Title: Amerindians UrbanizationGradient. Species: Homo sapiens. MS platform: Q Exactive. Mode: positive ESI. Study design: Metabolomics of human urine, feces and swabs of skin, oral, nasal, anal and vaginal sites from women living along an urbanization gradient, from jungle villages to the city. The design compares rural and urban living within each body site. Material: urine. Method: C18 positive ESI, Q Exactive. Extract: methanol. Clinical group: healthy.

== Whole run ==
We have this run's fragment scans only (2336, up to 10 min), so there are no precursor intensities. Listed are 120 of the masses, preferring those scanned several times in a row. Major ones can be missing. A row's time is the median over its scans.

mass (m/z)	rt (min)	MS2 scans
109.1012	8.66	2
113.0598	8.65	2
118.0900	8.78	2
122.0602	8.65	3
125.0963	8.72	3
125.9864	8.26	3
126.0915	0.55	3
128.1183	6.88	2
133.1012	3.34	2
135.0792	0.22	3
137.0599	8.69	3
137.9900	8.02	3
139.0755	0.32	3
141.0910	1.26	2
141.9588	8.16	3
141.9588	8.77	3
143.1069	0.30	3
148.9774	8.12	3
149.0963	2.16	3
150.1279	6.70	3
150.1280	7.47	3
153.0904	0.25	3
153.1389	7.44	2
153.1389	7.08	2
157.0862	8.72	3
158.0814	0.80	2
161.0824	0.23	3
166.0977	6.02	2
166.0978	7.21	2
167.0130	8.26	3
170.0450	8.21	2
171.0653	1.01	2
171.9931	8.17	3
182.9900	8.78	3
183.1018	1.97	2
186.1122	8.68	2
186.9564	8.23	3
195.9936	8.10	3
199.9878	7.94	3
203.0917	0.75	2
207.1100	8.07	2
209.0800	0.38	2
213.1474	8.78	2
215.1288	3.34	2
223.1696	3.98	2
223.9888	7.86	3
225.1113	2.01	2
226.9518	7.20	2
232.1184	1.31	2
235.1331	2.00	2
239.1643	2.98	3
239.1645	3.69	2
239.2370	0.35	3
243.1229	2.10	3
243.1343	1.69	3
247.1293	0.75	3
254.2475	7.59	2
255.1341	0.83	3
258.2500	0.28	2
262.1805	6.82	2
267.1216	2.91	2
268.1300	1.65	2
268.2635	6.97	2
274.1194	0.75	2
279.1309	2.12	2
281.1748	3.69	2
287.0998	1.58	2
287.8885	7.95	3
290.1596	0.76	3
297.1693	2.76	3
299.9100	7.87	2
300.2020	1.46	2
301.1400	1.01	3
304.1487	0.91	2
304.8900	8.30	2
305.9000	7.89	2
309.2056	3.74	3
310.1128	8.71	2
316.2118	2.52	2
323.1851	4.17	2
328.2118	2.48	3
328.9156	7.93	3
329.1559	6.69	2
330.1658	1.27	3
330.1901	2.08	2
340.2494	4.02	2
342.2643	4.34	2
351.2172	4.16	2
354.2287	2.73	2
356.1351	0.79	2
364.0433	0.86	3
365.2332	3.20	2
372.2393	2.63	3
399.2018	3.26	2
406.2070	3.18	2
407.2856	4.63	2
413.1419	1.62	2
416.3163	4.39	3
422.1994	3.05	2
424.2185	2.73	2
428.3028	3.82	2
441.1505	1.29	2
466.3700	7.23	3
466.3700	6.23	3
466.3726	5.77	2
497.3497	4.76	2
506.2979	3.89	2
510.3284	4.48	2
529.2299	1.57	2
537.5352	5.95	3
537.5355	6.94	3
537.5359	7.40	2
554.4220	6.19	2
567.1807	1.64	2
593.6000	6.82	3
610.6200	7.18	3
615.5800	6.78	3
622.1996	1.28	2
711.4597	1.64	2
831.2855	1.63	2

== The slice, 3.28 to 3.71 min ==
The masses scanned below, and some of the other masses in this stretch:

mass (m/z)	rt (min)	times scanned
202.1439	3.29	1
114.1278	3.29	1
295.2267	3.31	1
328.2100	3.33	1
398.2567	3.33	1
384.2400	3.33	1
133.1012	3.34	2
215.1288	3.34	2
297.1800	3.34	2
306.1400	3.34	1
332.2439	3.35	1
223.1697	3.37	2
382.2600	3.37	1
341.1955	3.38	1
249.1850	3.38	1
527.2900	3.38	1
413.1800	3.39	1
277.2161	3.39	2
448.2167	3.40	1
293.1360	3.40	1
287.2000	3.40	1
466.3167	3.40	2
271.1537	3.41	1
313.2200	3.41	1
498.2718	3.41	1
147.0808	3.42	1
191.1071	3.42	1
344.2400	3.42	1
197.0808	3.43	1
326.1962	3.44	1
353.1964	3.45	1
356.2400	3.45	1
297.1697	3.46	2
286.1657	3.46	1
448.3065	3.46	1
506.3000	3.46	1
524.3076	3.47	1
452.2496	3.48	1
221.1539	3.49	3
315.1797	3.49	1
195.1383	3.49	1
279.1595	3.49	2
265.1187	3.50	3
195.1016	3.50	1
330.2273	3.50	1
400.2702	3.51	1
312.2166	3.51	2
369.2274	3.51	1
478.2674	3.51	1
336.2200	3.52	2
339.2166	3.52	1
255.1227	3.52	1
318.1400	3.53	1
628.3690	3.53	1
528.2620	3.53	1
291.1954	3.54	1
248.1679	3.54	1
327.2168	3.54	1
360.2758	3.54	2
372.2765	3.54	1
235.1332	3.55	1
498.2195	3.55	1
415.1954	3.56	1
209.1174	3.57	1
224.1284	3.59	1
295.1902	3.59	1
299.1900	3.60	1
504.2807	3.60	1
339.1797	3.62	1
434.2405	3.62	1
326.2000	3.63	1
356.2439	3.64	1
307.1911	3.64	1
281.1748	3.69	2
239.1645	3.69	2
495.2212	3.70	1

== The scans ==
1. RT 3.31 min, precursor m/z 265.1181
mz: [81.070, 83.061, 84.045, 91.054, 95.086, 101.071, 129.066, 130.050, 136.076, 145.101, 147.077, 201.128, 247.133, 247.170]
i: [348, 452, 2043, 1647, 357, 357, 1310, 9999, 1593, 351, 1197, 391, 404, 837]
[M+H]+ of C13H16N2O4. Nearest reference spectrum Phenylacetylglutamine, NC(=O)CCC(NC(=O)Cc1ccccc1)C(=O)O; the fit is partial, so an isomer is as likely.
Peaks: 147.077 C5H11N2O3+ (loss of C8H6O); 136.076 C8H10NO+ (loss of C5H7NO3); 130.050 C5H8NO3+ (loss of C8H9NO); 129.066 C5H9N2O2+ (loss of C8H8O2); 101.071 C4H9N2O+ (loss of C9H8O3); 91.054 C7H7+ (loss of C6H10N2O4); 84.045 C4H6NO+ (loss of C9H11NO3); 83.061 C4H7N2+ (loss of C9H10O4)

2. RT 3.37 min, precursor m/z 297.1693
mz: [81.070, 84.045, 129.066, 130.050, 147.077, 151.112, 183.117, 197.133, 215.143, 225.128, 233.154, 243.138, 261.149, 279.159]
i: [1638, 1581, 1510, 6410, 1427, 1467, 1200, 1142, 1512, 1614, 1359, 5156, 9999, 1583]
Tentative composition C16H25O5+. This ion alone may not settle the call.
Peaks: 279.159 C16H23O4+ (loss of H2O); 261.149 C16H21O3+ (loss of 2 H2O); 243.138 C16H19O2+ (loss of 3 H2O); 233.154 C15H21O2+ (loss of CH2O2 + H2O); 225.128 C16H17O+; 215.143 C15H19O+; 197.133 C15H17+; 183.117 C14H15+; 151.112 C10H15O+ (loss of C6H10O4); 81.070 C6H9+

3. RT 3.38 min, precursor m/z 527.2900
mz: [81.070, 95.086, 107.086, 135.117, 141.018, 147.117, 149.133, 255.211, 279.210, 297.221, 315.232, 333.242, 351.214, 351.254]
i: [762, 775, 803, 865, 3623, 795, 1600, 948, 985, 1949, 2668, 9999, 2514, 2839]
Low-mass fragments fit 149.133 C11H17+, 147.117 C11H15+, 135.117 C10H15+, 107.086 C8H11+, 95.086 C7H11+, 81.070 C6H9+.

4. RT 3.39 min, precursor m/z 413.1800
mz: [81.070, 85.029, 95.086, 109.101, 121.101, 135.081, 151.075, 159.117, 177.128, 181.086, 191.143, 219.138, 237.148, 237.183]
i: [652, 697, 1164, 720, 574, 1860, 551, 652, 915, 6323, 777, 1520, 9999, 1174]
Likely formula C18H30O9 ([M+Na]+, ion C18H30NaO9+). This ion alone may not settle the call.
Peaks: 237.183 C13H26NaO2+ (loss of C5H4O7); 219.138 C14H19O2+; 191.143 C13H19O+; 181.086 C10H13O3+; 177.128 C12H17O+; 159.117 C12H15+; 151.075 C9H11O2+; 135.081 C9H11O+; 121.101 C9H13+; 109.101 C8H13+; 95.086 C7H11+; 85.029 C4H5O2+; 81.070 C6H9+

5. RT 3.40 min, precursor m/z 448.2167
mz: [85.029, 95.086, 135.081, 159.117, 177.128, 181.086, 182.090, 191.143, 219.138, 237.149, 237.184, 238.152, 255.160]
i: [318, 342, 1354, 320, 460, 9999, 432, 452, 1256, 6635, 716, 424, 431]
Tentative composition C20H34NO10+.
Peaks: 255.160 C14H23O4+ (loss of C6H11NO6); 237.149 C14H21O3+; 219.138 C14H19O2+; 191.143 C13H19O+; 181.086 C10H13O3+; 177.128 C12H17O+; 135.081 C9H11O+

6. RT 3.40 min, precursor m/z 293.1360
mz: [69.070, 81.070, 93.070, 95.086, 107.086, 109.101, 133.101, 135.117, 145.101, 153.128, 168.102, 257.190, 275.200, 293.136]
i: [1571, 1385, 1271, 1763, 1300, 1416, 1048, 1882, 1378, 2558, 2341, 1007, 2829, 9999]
Tentative composition C14H22NaO5+. A better scan would help confirm this.
Peaks: 293.136 precursor; 153.128 C10H17O+ (loss of C4H5NaO4); 145.101 C11H13+; 135.117 C10H15+ (loss of C4H7NaO5); 133.101 C10H13+ (loss of C4H9NaO5); 109.101 C8H13+ (loss of C6H9NaO5); 107.086 C8H11+ (loss of C6H11NaO5); 95.086 C7H11+ (loss of C7H11NaO5); 93.070 C7H9+; 81.070 C6H9+; 69.070 C5H9+

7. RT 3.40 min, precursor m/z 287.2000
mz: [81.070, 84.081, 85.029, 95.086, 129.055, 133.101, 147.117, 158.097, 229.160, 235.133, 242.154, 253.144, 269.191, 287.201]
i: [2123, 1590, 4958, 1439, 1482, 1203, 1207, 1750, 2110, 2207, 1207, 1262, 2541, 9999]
Mass differences fit H2O to 269.191. Low-mass fragments fit 147.117 C11H15+, 133.101 C10H13+, 95.086 C7H11+, 85.029 C4H5O2+, 84.081 C5H10N+, 81.070 C6H9+.

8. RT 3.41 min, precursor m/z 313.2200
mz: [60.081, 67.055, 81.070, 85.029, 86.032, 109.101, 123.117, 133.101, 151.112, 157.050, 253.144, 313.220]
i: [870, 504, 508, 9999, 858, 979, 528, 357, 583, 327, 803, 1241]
Composition C17H30NO4+; not identified further. The selected precursor is its M+1 isotope peak.

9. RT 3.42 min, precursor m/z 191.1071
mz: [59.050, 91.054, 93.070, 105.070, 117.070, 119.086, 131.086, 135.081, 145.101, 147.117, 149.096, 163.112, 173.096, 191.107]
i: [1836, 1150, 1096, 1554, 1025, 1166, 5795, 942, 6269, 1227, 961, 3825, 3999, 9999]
Composition C12H15O2+; not identified further.
Peaks: 191.107 precursor; 173.096 C12H13O+ (loss of H2O); 163.112 C11H15O+ (loss of CO); 149.096 C10H13O+ (loss of C2H2O); 147.117 C11H15+ (loss of CO2); 145.101 C11H13+ (loss of CH2O2); 135.081 C9H11O+ (loss of C3H4O); 131.086 C10H11+ (loss of C2H4O2); 119.086 C9H11+ (loss of C3H4O2); 117.070 C9H9+ (loss of C3H6O2); 105.070 C8H9+ (loss of C4H6O2); 93.070 C7H9+ (loss of C5H6O2); 91.054 C7H7+ (loss of C5H8O2); 59.050 C3H7O+ (loss of C9H8O)

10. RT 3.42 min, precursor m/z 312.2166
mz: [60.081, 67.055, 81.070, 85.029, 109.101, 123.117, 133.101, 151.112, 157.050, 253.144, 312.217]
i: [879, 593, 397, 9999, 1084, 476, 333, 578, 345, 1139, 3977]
Lipid: CAR 10:2 (C17H29NO4, [M+H]+). Double-bond position and branching are not determined.
Peaks: 312.217 precursor; 253.144 C14H21O4+ (loss of C3H9N); 151.112 C10H15O+ (loss of C7H15NO3); 123.117 C9H15+ (loss of C8H15NO4); 109.101 C8H13+; 85.029 C4H5O2+; 67.055 C5H7+; 60.081 C3H10N+

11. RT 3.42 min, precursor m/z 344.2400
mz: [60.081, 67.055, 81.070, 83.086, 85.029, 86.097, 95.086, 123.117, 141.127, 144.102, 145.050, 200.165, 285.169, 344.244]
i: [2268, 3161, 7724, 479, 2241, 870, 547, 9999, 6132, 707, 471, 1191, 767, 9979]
Low-mass fragments fit 123.117 C9H15+, 95.086 C7H11+, 86.097 C5H12N+, 85.029 C4H5O2+, 81.070 C6H9+, 67.055 C5H7+, 60.081 C3H10N+.

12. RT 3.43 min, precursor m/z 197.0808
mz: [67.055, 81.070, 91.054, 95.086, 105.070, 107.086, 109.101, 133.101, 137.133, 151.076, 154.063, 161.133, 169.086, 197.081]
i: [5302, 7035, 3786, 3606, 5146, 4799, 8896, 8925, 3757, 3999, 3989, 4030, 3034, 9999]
Composition C10H13O4+; not identified further.
Peaks: 197.081 precursor; 169.086 C9H13O3+ (loss of CO); 154.063 C8H10O3+•; 151.076 C9H11O2+ (loss of CH2O2); 109.101 C8H13+ (loss of C2O4); 107.086 C8H11+ (loss of C2H2O4); 105.070 C8H9+ (loss of C2H4O4); 95.086 C7H11+ (loss of C3H2O4); 91.054 C7H7+ (loss of C3H6O4); 81.070 C6H9+ (loss of C4H4O4); 67.055 C5H7+ (loss of C5H6O4)

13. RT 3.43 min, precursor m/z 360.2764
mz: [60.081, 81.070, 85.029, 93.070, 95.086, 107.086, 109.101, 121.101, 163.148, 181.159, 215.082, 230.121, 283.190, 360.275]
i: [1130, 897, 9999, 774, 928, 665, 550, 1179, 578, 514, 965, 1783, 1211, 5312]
Lipid: CAR 12:0;O (C19H37NO5, [M+H]+).
Peaks: 360.275 precursor; 283.190 C16H27O4+; 181.159 C12H21O+ (loss of C7H17NO4); 163.148 C12H19+; 121.101 C9H13+; 109.101 C8H13+; 107.086 C8H11+; 95.086 C7H11+; 93.070 C7H9+; 85.029 C4H5O2+; 81.070 C6H9+; 60.081 C3H10N+

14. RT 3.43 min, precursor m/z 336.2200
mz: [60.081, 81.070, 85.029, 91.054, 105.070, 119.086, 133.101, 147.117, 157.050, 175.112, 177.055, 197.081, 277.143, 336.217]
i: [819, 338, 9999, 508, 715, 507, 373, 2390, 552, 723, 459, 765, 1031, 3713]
Tentative composition C19H30NO4+.
Peaks: 336.217 precursor; 277.143 C16H21O4+ (loss of C3H9N); 197.081 C10H13O4+ (loss of C9H17N); 177.055 C10H9O3+ (loss of C9H21NO); 175.112 C12H15O+ (loss of C7H15NO3); 157.050 C7H9O4+ (loss of C12H21N); 147.117 C11H15+ (loss of C8H15NO4); 119.086 C9H11+; 105.070 C8H9+; 91.054 C7H7+; 85.029 C4H5O2+; 60.081 C3H10N+

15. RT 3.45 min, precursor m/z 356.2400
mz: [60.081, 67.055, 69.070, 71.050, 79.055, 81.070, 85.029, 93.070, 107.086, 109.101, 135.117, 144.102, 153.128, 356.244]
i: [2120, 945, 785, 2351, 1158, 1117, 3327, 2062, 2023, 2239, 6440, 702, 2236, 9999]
Tentative composition C17H35NNaO5+. This ion alone may not settle the call.
Peaks: 356.244 precursor; 153.128 C10H17O+; 144.102 C7H14NO2+; 135.117 C10H15+; 109.101 C8H13+; 107.086 C8H11+; 93.070 C7H9+; 85.029 C4H5O2+; 81.070 C6H9+; 79.055 C6H7+; 71.050 C4H7O+; 69.070 C5H9+; 67.055 C5H7+; 60.081 C3H10N+

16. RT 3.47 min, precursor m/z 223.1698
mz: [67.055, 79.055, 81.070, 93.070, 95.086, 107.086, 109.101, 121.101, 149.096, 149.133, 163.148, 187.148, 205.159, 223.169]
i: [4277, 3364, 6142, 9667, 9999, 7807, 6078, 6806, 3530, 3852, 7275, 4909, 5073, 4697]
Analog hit: FA 20:3 | [M+H]+ | delta -84.0939 | -C6H12. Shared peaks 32, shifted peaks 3. Ion C14H23O2+, neutral C14H22O2. Most simply C6H12 fewer (shorter chain), position undetermined. The scaffold is a hypothesis.
Peaks: 223.169 precursor; 205.159 C14H21O+ (loss of H2O); 187.148 C14H19+ (loss of 2 H2O); 163.148 C12H19+ (loss of C2H4O2); 149.133 C11H17+ (loss of C3H6O2); 149.096 C10H13O+ (loss of C4H10O); 121.101 C9H13+ (loss of C5H10O2); 109.101 C8H13+ (loss of C6H10O2); 107.086 C8H11+ (loss of C6H12O2); 95.086 C7H11+ (loss of C7H12O2); 93.070 C7H9+ (loss of C7H14O2); 81.070 C6H9+ (loss of C8H14O2); 79.055 C6H7+ (loss of C8H16O2); 67.055 C5H7+ (loss of C9H16O2)

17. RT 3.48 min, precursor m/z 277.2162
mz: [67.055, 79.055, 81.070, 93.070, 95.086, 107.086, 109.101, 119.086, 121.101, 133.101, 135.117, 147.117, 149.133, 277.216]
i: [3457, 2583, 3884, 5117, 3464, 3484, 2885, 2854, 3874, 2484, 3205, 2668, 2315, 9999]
Composition C18H29O2+; not identified further.
Peaks: 277.216 precursor; 149.133 C11H17+ (loss of C7H12O2); 147.117 C11H15+ (loss of C7H14O2); 135.117 C10H15+ (loss of C8H14O2); 133.101 C10H13+ (loss of C8H16O2); 121.101 C9H13+ (loss of C9H16O2); 119.086 C9H11+ (loss of C9H18O2); 109.101 C8H13+ (loss of C10H16O2); 107.086 C8H11+ (loss of C10H18O2); 95.086 C7H11+ (loss of C11H18O2); 93.070 C7H9+ (loss of C11H20O2); 81.070 C6H9+ (loss of C12H20O2); 79.055 C6H7+ (loss of C12H22O2); 67.055 C5H7+

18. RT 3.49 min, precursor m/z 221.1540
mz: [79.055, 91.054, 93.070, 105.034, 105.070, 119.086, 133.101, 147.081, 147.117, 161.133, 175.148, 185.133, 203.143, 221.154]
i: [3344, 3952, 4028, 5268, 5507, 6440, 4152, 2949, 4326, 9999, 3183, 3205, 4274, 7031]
Composition C14H21O2+; not identified further.
Peaks: 221.154 precursor; 203.143 C14H19O+ (loss of H2O); 185.133 C14H17+ (loss of 2 H2O); 175.148 C13H19+ (loss of CH2O2); 161.133 C12H17+ (loss of C2H4O2); 147.117 C11H15+ (loss of C3H6O2); 147.081 C10H11O+ (loss of C4H10O); 133.101 C10H13+ (loss of C4H8O2); 119.086 C9H11+ (loss of C5H10O2); 105.070 C8H9+ (loss of C6H12O2); 105.034 C7H5O+ (loss of C7H16O); 93.070 C7H9+ (loss of C7H12O2); 91.054 C7H7+ (loss of C7H14O2); 79.055 C6H7+ (loss of C8H14O2)

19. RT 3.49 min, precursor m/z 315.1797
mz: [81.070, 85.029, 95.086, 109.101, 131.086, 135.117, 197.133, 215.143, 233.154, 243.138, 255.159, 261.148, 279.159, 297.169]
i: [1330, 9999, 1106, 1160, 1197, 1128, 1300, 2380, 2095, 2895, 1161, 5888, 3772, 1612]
Tentative composition C16H27O6+. This ion alone may not settle the call.
Peaks: 297.169 C16H25O5+ (loss of H2O); 279.159 C16H23O4+ (loss of 2 H2O); 261.148 C16H21O3+ (loss of 3 H2O); 255.159 C14H23O4+ (loss of C2H4O2); 243.138 C16H19O2+; 233.154 C15H21O2+; 215.143 C15H19O+; 197.133 C15H17+; 135.117 C10H15+ (loss of C6H12O6); 131.086 C10H11+; 109.101 C8H13+; 95.086 C7H11+; 85.029 C4H5O2+; 81.070 C6H9+

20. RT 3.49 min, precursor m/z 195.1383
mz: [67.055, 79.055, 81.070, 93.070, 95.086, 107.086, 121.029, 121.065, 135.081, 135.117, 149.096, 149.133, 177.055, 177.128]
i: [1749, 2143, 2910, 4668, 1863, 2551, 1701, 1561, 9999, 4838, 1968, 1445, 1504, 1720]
Composition C12H19O2+; not identified further.
Peaks: 177.128 C12H17O+ (loss of H2O); 149.133 C11H17+ (loss of CH2O2); 149.096 C10H13O+ (loss of C2H6O); 135.117 C10H15+ (loss of C2H4O2); 135.081 C9H11O+ (loss of C3H8O); 121.065 C8H9O+ (loss of C4H10O); 107.086 C8H11+ (loss of C4H8O2); 95.086 C7H11+ (loss of C5H8O2); 93.070 C7H9+ (loss of C5H10O2); 81.070 C6H9+ (loss of C6H10O2); 79.055 C6H7+ (loss of C6H12O2); 67.055 C5H7+ (loss of C7H12O2)

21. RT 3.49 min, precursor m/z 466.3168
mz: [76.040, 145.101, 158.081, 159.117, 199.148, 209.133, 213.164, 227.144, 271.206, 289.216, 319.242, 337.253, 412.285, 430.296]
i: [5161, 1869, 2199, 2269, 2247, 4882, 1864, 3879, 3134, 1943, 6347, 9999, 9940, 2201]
[M+H]+, C26H43NO6, C1C2C(C(O)CC3CC(O)CCC32C)C2CCC(C(C)CCC(=O)NCC(=O)O)C2(C)C1O, glycocholic acid [level 2] Isomers are not excluded.
Peaks: 430.296 C26H40NO4+ (loss of 2 H2O); 412.285 C26H38NO3+ (loss of 3 H2O); 337.253 C24H33O+; 319.242 C24H31+; 227.144 C16H19O+; 213.164 C16H21+; 209.133 C16H17+; 199.148 C15H19+; 159.117 C12H15+; 158.081 C7H12NO3+ (*C(C)CCC(=O)NCC(=O)O); 145.101 C11H13+; 76.040 C2H6NO2+

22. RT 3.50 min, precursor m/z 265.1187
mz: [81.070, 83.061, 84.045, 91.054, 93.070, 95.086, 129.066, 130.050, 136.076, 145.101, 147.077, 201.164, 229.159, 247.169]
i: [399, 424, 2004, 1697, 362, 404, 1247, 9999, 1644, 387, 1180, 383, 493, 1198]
Formula C13H16N2O4, ion [M+H]+. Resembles Phenylacetylglutamine (NC(=O)CCC(NC(=O)Cc1ccccc1)C(=O)O) but not peak for peak; possibly an isomer.
Peaks: 147.077 C5H11N2O3+ (loss of C8H6O); 136.076 C8H10NO+ (loss of C5H7NO3); 130.050 C5H8NO3+ (loss of C8H9NO); 129.066 C5H9N2O2+ (loss of C8H8O2); 91.054 C7H7+ (loss of C6H10N2O4); 84.045 C4H6NO+ (loss of C9H11NO3); 83.061 C4H7N2+ (loss of C9H10O4)

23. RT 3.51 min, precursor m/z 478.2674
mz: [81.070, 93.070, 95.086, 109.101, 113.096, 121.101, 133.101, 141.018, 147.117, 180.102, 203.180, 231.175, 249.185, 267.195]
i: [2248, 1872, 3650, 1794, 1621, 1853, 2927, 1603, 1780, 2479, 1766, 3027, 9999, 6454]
Low-mass fragments fit 147.117 C11H15+, 133.101 C10H13+, 121.101 C9H13+, 109.101 C8H13+, 95.086 C7H11+, 93.070 C7H9+, 81.070 C6H9+. Formula candidates: C22H40NO10+ 0.10.

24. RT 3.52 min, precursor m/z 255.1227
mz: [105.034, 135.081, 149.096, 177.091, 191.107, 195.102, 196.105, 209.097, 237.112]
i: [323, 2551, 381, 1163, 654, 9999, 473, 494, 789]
[M+H]+ of C13H18O5; a weak lead is 3,4-dimethyl-5-carboxyethyl-2-furanbutanoic acid, Cc1c(CCCC(=O)O)oc(CCC(=O)O)c1C or something close to it.
Chance of each structure for C13H18O5 [M+H]+: 3,4-dimethyl-5-carboxyethyl-2-furanbutanoic acid, Cc1c(CCCC(=O)O)oc(CCC(=O)O)c1C, p=0.33; 4-methyl-5-carboxyethyl-2-furanpentanoic acid, Cc1cc(CCCCC(=O)O)oc1CCC(=O)O, p=0.19; none of these, p=0.48
Peaks: 237.112 C13H17O4+ (loss of H2O); 195.102 C11H15O3+ (loss of C2H4O2); 191.107 C12H15O2+ (loss of CH2O2 + H2O); 177.091 C11H13O2+ (loss of C2H6O3); 135.081 C9H11O+ (loss of C4H8O4)

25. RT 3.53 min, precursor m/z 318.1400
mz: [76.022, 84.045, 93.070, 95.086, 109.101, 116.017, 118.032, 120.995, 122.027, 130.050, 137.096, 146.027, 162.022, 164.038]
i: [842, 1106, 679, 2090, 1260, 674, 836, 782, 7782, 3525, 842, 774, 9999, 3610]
Low-mass fragments fit 109.101 C8H13+, 95.086 C7H11+, 93.070 C7H9+, 84.045 C4H6NO+.

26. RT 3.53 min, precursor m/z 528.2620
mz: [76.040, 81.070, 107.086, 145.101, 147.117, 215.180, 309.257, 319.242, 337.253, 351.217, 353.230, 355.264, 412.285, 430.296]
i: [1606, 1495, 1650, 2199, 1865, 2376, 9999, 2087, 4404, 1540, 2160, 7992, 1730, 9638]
Likely formula C26H41NO8S ([M+H]+, ion C26H42NO8S+).
Chance of each structure for C26H41NO8S [M+H]+: CC(CCC(=O)NCC(=O)O)C1CCC2C3CCC4CC(OS(=O)(=O)O)CCC4(C)C3CC(=O)C12C (in silico), p=0.12; none of these, p=0.88
Peaks: 430.296 C26H40NO4+ (loss of H2O4S); 355.264 C24H35O2+ (loss of C2H7NO6S); 353.230 C24H33S+; 351.217 C20H31O5+ (loss of C6H11NO3S); 337.253 C24H33O+; 319.242 C24H31+; 309.257 C23H33+; 215.180 C16H23+; 147.117 C11H15+; 145.101 C11H13+; 107.086 C8H11+; 81.070 C6H9+; 76.040 C2H6NO2+

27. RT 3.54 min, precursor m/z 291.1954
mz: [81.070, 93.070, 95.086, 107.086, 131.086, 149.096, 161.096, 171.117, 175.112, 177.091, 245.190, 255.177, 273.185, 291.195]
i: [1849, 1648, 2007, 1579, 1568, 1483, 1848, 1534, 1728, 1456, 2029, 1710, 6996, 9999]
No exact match. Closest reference: 12,15-dihydroxy-7-methyl-8-oxabicyclo[11.3.0]hexadeca-2,10-dien-9-one, CC1CCCC=CC2CC(O)CC2C(O)C=CC(=O)O1 ([M+H-H2O]+ 263.1642), shifted by +28.0313 (+C2H4). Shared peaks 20, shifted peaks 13. That gives C18H27O3+. The link is tentative.
Peaks: 291.195 precursor; 273.185 C18H25O2+ (loss of H2O); 245.190 C17H25O+ (loss of CH2O2); 177.091 C11H13O2+ (loss of C7H14O); 175.112 C12H15O+ (loss of C6H12O2); 171.117 C13H15+ (loss of C5H12O3); 161.096 C11H13O+ (loss of C7H14O2); 131.086 C10H11+ (loss of C8H16O3); 107.086 C8H11+ (loss of C10H16O3); 95.086 C7H11+ (loss of C11H16O3); 93.070 C7H9+ (loss of C11H18O3); 81.070 C6H9+

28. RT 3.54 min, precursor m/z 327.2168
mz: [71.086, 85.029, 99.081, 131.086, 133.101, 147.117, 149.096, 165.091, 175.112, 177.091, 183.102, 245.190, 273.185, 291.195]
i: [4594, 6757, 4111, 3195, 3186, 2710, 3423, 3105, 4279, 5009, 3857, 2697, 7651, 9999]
Composition C18H31O5+; not identified further.
Peaks: 291.195 C18H27O3+ (loss of 2 H2O); 273.185 C18H25O2+ (loss of 3 H2O); 245.190 C17H25O+; 183.102 C10H15O3+ (loss of C8H16O2); 177.091 C11H13O2+; 175.112 C12H15O+; 165.091 C10H13O2+ (loss of C8H18O3); 149.096 C10H13O+ (loss of C8H18O4); 147.117 C11H15+ (loss of C7H16O5); 133.101 C10H13+ (loss of C8H18O5); 131.086 C10H11+; 99.081 C6H11O+; 85.029 C4H5O2+; 71.086 C5H11+

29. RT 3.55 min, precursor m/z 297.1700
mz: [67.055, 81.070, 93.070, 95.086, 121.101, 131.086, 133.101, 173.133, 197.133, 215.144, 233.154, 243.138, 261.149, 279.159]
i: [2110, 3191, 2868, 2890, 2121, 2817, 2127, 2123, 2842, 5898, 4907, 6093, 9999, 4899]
Composition C16H25O5+; not identified further.
Peaks: 279.159 C16H23O4+ (loss of H2O); 261.149 C16H21O3+ (loss of 2 H2O); 243.138 C16H19O2+ (loss of 3 H2O); 233.154 C15H21O2+ (loss of CH2O2 + H2O); 215.144 C15H19O+; 197.133 C15H17+; 173.133 C13H17+ (loss of C3H8O5); 133.101 C10H13+ (loss of C6H12O5); 131.086 C10H11+ (loss of C6H14O5); 121.101 C9H13+ (loss of C7H12O5); 95.086 C7H11+; 93.070 C7H9+; 81.070 C6H9+; 67.055 C5H7+

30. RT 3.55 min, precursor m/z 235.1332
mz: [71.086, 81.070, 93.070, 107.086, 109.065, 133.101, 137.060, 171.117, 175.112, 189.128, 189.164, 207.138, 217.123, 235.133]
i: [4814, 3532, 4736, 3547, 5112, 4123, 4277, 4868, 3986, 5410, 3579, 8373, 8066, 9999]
Composition C14H19O3+; not identified further.
Peaks: 235.133 precursor; 217.123 C14H17O2+ (loss of H2O); 207.138 C13H19O2+ (loss of CO); 189.128 C13H17O+ (loss of CH2O2); 175.112 C12H15O+ (loss of C2H4O2); 171.117 C13H15+ (loss of CH2O2 + H2O); 137.060 C8H9O2+ (loss of C6H10O); 133.101 C10H13+ (loss of C4H6O3); 109.065 C7H9O+ (loss of C7H10O2); 107.086 C8H11+ (loss of C6H8O3); 93.070 C7H9+ (loss of C7H10O3); 81.070 C6H9+ (loss of C8H10O3); 71.086 C5H11+ (loss of C9H8O3)

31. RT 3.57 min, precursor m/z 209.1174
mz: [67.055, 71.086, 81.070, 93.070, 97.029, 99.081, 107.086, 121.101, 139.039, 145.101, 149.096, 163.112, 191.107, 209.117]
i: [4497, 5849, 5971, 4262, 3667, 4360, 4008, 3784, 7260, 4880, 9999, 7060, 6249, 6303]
Composition C12H17O3+; not identified further.
Peaks: 209.117 precursor; 191.107 C12H15O2+ (loss of H2O); 163.112 C11H15O+ (loss of CH2O2); 149.096 C10H13O+ (loss of C2H4O2); 145.101 C11H13+ (loss of CH2O2 + H2O); 139.039 C7H7O3+ (loss of C5H10); 121.101 C9H13+ (loss of C3H4O3); 107.086 C8H11+ (loss of C4H6O3); 99.081 C6H11O+ (loss of C6H6O2); 97.029 C5H5O2+ (loss of C7H12O); 93.070 C7H9+ (loss of C5H8O3); 81.070 C6H9+ (loss of C6H8O3); 71.086 C5H11+ (loss of C7H6O3); 67.055 C5H7+ (loss of C7H10O3)

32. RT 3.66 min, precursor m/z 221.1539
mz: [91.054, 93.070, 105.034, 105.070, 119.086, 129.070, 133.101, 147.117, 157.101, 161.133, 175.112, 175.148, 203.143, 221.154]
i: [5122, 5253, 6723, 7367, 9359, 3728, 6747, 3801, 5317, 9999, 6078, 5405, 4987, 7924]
Composition C14H21O2+; not identified further.
Peaks: 221.154 precursor; 203.143 C14H19O+ (loss of H2O); 175.148 C13H19+ (loss of CH2O2); 175.112 C12H15O+ (loss of C2H6O); 161.133 C12H17+ (loss of C2H4O2); 157.101 C12H13+; 147.117 C11H15+ (loss of C3H6O2); 133.101 C10H13+ (loss of C4H8O2); 119.086 C9H11+ (loss of C5H10O2); 105.070 C8H9+ (loss of C6H12O2); 105.034 C7H5O+ (loss of C7H16O); 93.070 C7H9+ (loss of C7H12O2); 91.054 C7H7+ (loss of C7H14O2)

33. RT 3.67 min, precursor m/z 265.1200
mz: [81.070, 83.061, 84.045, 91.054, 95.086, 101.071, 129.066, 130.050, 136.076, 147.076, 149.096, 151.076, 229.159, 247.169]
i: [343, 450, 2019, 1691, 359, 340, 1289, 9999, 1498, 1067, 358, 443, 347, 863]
Level 3: C13H16N2O4 | [M+H]+ | Phenylacetylglutamine or isomer | NC(=O)CCC(NC(=O)Cc1ccccc1)C(=O)O.
Peaks: 147.076 C5H11N2O3+ (loss of C8H6O); 136.076 C8H10NO+ (loss of C5H7NO3); 130.050 C5H8NO3+ (loss of C8H9NO); 129.066 C5H9N2O2+ (loss of C8H8O2); 101.071 C4H9N2O+ (loss of C9H8O3); 91.054 C7H7+ (loss of C6H10N2O4); 84.045 C4H6NO+ (loss of C9H11NO3); 83.061 C4H7N2+ (loss of C9H10O4)

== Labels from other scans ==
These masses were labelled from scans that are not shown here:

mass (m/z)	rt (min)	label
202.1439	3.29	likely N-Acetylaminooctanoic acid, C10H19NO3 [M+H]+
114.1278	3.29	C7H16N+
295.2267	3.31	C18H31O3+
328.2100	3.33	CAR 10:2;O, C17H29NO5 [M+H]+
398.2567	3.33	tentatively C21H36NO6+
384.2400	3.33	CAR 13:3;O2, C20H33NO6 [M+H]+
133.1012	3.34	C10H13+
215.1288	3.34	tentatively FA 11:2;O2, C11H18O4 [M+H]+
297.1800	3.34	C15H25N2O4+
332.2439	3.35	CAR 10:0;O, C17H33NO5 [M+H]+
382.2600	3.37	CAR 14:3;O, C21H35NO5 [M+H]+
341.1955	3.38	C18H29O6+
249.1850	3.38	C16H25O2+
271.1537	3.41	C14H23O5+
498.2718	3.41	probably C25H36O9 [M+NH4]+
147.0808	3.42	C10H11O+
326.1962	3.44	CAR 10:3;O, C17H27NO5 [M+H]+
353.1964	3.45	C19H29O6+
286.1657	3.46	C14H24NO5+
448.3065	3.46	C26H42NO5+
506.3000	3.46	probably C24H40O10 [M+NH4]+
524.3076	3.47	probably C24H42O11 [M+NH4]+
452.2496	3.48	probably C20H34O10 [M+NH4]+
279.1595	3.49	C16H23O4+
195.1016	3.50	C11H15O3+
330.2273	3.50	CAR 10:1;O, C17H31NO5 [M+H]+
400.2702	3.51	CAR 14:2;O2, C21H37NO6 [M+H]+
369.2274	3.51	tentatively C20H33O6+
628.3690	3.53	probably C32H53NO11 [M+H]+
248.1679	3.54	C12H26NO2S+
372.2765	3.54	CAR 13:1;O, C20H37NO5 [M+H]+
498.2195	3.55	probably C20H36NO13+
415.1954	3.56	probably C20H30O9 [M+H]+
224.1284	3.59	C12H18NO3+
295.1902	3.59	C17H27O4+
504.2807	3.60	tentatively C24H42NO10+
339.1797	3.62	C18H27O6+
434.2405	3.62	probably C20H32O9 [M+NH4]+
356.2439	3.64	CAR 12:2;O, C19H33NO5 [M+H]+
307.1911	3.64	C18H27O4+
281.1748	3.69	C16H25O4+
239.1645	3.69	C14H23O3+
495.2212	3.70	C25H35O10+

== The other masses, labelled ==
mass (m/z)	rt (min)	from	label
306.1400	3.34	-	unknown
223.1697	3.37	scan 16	probably C14H22O2 [M+H]+
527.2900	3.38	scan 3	unknown
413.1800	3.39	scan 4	probably C18H30O9 [M+Na]+
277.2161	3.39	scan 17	C18H29O2+
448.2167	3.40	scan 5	tentatively C20H34NO10+
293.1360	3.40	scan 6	tentatively C14H22NaO5+
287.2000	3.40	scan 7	unknown
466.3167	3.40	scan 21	putatively glycocholic acid, C26H43NO6 [M+H]+
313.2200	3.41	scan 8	perhaps an isotope peak of C17H30NO4+
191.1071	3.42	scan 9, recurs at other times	C12H15O2+ (perhaps background, or a peak's tail)
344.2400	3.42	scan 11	unknown
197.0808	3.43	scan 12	C10H13O4+
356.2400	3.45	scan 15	tentatively C17H35NNaO5+
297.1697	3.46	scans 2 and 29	tentatively C16H25O5+
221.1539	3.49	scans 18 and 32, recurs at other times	C14H21O2+ (perhaps background, or a peak's tail)
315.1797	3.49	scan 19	tentatively C16H27O6+
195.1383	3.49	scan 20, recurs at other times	C12H19O2+ (perhaps background, or a peak's tail)
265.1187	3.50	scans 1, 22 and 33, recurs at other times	tentatively Phenylacetylglutamine or an isomer, C13H16N2O4 [M+H]+ (perhaps background, or a peak's tail)
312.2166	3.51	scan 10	CAR 10:2, C17H29NO4 [M+H]+
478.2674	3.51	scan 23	unknown
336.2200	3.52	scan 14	tentatively C19H30NO4+
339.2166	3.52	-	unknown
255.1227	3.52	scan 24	tentatively 3,4-dimethyl-5-carboxyethyl-2-furanbutanoic acid or an isomer, C13H18O5 [M+H]+
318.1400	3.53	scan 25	unknown
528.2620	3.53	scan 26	probably C26H41NO8S [M+H]+
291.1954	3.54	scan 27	C18H27O3+
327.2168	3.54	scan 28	C18H31O5+
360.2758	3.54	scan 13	CAR 12:0;O, C19H37NO5 [M+H]+
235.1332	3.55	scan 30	C14H19O3+
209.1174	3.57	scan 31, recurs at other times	C12H17O3+ (perhaps background, or a peak's tail)
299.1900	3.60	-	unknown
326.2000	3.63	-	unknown